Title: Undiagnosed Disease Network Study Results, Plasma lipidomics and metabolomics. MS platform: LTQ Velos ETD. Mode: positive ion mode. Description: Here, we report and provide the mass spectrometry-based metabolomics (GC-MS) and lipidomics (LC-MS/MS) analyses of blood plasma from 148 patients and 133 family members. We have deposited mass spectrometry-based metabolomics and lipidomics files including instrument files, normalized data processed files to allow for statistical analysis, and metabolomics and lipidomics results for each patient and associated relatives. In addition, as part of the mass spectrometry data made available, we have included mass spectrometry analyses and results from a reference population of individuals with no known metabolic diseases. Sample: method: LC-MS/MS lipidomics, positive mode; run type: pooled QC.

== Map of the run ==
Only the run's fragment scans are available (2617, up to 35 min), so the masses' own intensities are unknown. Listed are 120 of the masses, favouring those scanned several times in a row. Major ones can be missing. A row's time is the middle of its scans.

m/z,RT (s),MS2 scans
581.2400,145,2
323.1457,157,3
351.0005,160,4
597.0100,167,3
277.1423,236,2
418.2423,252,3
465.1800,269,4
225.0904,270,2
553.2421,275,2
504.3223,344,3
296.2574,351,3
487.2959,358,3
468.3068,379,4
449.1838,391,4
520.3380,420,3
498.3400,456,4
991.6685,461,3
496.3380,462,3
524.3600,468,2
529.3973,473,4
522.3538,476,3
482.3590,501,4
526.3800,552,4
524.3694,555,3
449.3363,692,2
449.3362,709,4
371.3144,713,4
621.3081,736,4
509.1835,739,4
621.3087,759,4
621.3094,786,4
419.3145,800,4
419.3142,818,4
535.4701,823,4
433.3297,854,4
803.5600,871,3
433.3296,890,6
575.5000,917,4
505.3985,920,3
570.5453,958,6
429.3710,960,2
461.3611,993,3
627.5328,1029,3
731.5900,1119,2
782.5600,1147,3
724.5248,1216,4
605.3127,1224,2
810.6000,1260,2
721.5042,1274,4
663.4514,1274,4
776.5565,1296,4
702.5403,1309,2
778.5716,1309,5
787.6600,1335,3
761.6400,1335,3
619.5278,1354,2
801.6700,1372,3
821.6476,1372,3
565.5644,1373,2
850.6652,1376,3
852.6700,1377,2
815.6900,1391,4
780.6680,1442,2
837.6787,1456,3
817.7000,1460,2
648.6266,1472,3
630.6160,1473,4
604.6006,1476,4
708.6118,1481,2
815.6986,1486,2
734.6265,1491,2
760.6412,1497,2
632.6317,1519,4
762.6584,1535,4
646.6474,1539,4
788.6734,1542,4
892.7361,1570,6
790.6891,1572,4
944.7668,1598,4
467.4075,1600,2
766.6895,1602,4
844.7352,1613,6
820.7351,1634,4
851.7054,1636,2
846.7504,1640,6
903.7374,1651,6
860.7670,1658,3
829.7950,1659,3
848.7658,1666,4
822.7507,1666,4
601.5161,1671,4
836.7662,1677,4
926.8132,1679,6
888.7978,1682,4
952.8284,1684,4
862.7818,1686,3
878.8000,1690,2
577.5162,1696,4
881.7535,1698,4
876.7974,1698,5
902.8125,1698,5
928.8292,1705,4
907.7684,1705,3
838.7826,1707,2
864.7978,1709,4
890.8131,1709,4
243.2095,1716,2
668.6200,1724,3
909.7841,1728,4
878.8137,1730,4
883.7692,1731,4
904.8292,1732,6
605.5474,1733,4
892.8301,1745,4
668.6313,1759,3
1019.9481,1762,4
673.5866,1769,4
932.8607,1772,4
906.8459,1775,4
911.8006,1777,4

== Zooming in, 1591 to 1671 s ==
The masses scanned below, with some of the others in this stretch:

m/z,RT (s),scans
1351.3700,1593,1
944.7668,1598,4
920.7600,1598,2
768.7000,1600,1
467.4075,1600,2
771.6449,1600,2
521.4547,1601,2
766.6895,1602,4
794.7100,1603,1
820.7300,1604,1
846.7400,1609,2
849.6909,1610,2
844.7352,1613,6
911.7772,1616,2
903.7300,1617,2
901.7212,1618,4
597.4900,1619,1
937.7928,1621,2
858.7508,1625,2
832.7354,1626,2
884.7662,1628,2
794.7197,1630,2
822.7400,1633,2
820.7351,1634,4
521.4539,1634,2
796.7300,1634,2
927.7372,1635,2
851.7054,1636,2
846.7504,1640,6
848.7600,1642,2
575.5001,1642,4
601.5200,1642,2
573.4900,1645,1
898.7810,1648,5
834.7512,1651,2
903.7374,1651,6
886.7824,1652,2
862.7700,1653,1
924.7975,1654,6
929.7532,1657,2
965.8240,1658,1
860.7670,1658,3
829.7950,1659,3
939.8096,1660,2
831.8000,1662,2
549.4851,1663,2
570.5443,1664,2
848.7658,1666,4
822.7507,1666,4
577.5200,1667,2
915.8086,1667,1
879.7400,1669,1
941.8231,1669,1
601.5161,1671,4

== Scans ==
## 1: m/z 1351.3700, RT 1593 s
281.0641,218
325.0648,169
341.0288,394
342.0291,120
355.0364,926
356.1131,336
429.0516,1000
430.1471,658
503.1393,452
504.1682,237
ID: Likely siloxane background ion. A better scan would help confirm this. Confidence 0.93.

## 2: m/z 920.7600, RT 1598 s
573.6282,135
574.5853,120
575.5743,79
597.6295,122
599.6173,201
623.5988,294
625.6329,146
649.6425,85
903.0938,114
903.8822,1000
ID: Composition C59H100NO6+; not identified further. What was isolated is the M+2 isotope of that ion.

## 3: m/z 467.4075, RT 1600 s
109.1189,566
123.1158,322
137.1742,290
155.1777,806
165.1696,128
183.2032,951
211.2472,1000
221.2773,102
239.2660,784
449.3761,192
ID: Tentative composition C29H55O4+. A better scan would help confirm this.

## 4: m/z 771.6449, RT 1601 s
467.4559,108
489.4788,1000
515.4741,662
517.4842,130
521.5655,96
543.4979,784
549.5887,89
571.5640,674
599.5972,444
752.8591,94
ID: Composition C47H88NaO6+; not identified further. A better scan would help confirm this. Confidence 0.95.
Peaks:
- m/z 521.5655 C36H73O+
- m/z 543.4979 C33H67O5+
- m/z 571.5640 C36H75O4+
- m/z 599.5972 C38H79O4+

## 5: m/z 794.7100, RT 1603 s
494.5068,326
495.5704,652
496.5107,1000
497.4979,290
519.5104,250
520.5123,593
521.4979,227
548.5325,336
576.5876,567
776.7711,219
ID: Tentative composition C49H94NO6+. What was isolated is the M+2 isotope of that ion.

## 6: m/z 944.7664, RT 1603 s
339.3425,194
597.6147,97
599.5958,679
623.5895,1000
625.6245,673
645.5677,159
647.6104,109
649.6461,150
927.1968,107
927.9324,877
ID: Tentative composition C61H102NO6+.

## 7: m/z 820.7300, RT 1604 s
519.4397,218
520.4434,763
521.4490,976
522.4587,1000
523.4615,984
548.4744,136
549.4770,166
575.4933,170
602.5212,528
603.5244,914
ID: No annotation.

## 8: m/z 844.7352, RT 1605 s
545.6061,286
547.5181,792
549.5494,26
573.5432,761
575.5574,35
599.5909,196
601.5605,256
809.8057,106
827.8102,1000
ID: Tentative composition C53H98NO6+.

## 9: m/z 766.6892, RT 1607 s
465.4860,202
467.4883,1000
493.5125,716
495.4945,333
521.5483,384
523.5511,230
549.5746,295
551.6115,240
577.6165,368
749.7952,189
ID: Composition C47H92NO6+; not identified further. A better scan would help confirm this.

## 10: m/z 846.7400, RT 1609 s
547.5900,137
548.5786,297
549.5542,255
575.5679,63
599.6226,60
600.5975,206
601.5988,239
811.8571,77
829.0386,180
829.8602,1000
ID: Tentative composition C53H98NO6+. What was isolated is the M+2 isotope of that ion.

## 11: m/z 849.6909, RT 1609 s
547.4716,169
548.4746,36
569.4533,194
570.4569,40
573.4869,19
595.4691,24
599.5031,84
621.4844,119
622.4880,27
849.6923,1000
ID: Tentative composition C53H94NaO6+.
Peaks:
- m/z 547.4716 C35H63O4+
- m/z 573.4869 C37H65O4+
- m/z 599.5031 C39H67O4+
- m/z 621.4844 C39H66NaO4+
- m/z 849.6923 C53H94NaO6+ precursor

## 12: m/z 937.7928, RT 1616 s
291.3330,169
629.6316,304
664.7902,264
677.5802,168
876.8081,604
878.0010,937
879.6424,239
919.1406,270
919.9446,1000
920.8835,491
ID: Tentative composition C59H105N2O6+. This ion alone may not settle the call.

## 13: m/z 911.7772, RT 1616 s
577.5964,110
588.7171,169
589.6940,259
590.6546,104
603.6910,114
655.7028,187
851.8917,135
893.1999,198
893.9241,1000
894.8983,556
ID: Tentative composition C57H103N2O6+. This ion alone may not settle the call.

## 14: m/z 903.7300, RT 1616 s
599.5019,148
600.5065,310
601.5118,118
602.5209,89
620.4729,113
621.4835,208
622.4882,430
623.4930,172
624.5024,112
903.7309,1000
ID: Unknown.

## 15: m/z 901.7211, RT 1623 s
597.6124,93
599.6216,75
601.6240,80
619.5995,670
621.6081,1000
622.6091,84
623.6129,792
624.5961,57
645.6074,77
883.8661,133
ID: Composition C57H98NaO6+; not identified further. A better scan would help confirm this. Confidence 0.96.
Peaks:
- m/z 601.6240 C40H82NaO+
- m/z 623.6129 C44H79O+

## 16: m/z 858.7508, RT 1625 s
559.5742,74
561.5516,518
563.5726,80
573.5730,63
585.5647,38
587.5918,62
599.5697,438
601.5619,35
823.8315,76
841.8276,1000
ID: Tentative composition C54H100NO6+. Some main peaks are unassigned, so the spectrum may be mixed.

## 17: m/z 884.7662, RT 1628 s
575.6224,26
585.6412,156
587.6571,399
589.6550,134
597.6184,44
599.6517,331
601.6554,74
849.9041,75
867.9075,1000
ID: Tentative composition C56H102NO6+.

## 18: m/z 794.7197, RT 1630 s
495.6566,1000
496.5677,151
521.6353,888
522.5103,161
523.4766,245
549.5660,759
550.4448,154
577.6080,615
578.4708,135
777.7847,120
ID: Tentative composition C49H96NO6+.

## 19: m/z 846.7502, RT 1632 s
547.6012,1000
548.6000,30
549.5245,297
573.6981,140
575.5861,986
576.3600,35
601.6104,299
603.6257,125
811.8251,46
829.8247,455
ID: Composition C53H100NO6+; not identified further. A better scan would help confirm this.

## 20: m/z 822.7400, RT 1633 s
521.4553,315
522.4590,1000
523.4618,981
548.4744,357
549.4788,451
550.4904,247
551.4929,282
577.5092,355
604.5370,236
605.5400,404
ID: Tentative composition C51H98NO6+. What was isolated is the M+2 isotope of that ion.

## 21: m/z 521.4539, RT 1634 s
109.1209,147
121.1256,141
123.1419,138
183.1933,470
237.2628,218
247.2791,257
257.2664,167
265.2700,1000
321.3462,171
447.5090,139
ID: Composition C33H61O4+; not identified further. A better scan would help confirm this.

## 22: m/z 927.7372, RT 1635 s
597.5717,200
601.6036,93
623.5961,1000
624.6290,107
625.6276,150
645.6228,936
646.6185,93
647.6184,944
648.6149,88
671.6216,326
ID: Tentative composition C59H100NaO6+. A better scan would help confirm this.

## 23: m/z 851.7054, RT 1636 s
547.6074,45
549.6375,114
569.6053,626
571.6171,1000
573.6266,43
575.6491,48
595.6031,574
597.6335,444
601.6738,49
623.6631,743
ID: Composition C53H96NaO6+; not identified further. A better scan would help confirm this.

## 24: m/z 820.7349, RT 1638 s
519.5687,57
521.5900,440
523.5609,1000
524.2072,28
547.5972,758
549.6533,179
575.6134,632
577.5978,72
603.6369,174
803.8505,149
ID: Tentative composition C51H98NO6+. A better scan would help confirm this.

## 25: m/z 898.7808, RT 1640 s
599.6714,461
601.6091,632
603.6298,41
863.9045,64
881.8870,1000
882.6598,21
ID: Composition C57H104NO6+; not identified further. A better scan would help confirm this.

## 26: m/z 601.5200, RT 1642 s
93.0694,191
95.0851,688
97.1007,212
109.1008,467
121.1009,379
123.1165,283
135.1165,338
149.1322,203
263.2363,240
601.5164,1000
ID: Ion C39H69O4+, likely [M+H-H2O]+ of C39H70O5; structure open. Confidence 0.85.
Peaks:
- m/z 93.0694 C7H9+
- m/z 95.0851 C7H11+
- m/z 97.1007 C7H13+
- m/z 109.1008 C8H13+
- m/z 121.1009 C9H13+
- m/z 123.1165 C9H15+
- m/z 135.1165 C10H15+
- m/z 149.1322 C11H17+
- m/z 263.2363 C18H31O+
- m/z 601.5164 C39H69O4+ precursor

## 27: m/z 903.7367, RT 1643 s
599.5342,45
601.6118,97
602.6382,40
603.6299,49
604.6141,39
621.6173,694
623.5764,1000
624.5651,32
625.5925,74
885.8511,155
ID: Ion C57H100NaO6+, likely [M+Na]+ of C57H100O6; structure open. A better scan would help confirm this. Confidence 0.89.
Peaks:
- m/z 599.5342 C38H72NaO3+
- m/z 621.6173 C41H81O3+
- m/z 623.5764 C43H75O2+

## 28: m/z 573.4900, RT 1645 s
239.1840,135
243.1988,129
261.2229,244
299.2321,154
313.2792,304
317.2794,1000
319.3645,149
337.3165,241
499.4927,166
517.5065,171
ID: Tentative composition C34H69O4S+. A better scan would help confirm this.

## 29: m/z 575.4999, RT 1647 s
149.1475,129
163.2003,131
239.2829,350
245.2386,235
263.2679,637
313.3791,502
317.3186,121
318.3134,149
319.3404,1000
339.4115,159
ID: Composition C37H67O4+; not identified further. A better scan would help confirm this.

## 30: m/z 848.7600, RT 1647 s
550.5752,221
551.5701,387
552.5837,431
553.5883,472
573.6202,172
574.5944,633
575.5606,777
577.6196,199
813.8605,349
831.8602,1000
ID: Tentative composition C53H100NO6+. What was isolated is the M+2 isotope of that ion.

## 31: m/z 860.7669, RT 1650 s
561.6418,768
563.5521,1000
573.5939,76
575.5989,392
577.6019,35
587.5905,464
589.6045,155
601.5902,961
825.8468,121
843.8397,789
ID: Composition C54H102NO6+; not identified further. A better scan would help confirm this.

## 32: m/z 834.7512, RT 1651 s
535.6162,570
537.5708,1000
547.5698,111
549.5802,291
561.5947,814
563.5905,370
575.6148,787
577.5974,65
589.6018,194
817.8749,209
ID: Tentative composition C52H100NO6+.

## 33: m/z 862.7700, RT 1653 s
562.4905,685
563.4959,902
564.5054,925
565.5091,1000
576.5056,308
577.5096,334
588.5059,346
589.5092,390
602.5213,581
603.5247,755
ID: Tentative composition C54H102NO6+. What was isolated is the M+2 isotope of that ion.

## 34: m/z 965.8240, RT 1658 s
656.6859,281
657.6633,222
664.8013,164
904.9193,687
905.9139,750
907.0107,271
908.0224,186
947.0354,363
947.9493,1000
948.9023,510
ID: Tentative composition C61H109N2O6+. This ion alone may not settle the call.

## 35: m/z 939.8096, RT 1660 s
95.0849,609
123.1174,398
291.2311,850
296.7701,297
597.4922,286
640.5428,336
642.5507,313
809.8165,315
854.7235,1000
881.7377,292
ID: Tentative composition C59H107N2O6+. This ion alone may not settle the call.

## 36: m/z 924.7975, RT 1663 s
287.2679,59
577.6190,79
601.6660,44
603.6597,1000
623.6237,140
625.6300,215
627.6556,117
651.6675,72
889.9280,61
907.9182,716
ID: Composition C59H106NO6+; not identified further. A better scan would help confirm this.

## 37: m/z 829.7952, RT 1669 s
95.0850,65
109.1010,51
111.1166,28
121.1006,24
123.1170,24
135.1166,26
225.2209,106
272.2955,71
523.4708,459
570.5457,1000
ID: By mass alone: 109.1010 C8H13+, 95.0850 C7H11+.

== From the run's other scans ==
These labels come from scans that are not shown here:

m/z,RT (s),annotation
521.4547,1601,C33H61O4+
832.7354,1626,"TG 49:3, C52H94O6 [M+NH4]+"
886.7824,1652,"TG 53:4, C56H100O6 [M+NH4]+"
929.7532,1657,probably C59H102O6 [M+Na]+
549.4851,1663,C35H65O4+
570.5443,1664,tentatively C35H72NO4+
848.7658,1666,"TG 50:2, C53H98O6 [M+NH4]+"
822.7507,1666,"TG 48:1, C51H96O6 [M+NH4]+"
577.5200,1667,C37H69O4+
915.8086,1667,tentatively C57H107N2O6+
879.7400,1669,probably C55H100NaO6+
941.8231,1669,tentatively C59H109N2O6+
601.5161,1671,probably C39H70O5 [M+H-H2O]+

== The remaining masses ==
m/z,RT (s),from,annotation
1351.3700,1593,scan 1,probably a siloxane background ion
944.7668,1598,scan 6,tentatively C61H102NO6+
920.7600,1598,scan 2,perhaps an isotope peak of C59H100NO6+
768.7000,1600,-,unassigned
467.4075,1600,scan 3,tentatively C29H55O4+
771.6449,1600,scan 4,probably C47H88NaO6+
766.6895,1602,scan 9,probably C47H92NO6+
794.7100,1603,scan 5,perhaps an isotope peak of C49H94NO6+
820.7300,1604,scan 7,unassigned
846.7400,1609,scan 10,perhaps an isotope peak of C53H98NO6+
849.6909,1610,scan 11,tentatively C53H94NaO6+
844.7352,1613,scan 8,tentatively C53H98NO6+
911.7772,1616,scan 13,tentatively C57H103N2O6+
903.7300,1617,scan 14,unassigned
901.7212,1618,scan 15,probably C57H98NaO6+
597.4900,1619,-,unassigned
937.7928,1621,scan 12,tentatively C59H105N2O6+
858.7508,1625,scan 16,tentatively C54H100NO6+ (the spectrum may be mixed)
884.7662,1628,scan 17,tentatively C56H102NO6+
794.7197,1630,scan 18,tentatively C49H96NO6+
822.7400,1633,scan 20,perhaps an isotope peak of C51H98NO6+
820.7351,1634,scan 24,tentatively C51H98NO6+
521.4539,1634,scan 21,probably C33H61O4+
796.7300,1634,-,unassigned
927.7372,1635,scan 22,tentatively C59H100NaO6+
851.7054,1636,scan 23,probably C53H96NaO6+
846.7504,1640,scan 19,probably C53H100NO6+
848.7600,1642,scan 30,perhaps an isotope peak of C53H100NO6+
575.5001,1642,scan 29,probably C37H67O4+
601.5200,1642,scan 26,probably C39H70O5 [M+H-H2O]+
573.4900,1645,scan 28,tentatively C34H69O4S+
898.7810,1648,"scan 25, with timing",probably [M+NH4]+ of the molecule that gives 903.7374 (C57H100O6)
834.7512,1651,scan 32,tentatively C52H100NO6+
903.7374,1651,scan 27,probably C57H100O6 [M+Na]+
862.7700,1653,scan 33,perhaps an isotope peak of C54H102NO6+
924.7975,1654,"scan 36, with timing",probably [M+NH4]+ of the molecule that gives 929.7532 (C59H102O6)
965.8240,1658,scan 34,tentatively C61H109N2O6+
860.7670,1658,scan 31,probably C54H102NO6+
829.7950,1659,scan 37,unassigned
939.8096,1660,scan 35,tentatively C59H107N2O6+
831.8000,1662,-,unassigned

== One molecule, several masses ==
- At 1651 s, 2 masses probably come from one molecule, C57H100O6: 903.7374 [M+Na]+ and 898.7810 [M+NH4]+.
- At 1657 s, 2 masses probably come from one molecule, C59H102O6: 929.7532 [M+Na]+ and 924.7975 [M+NH4]+.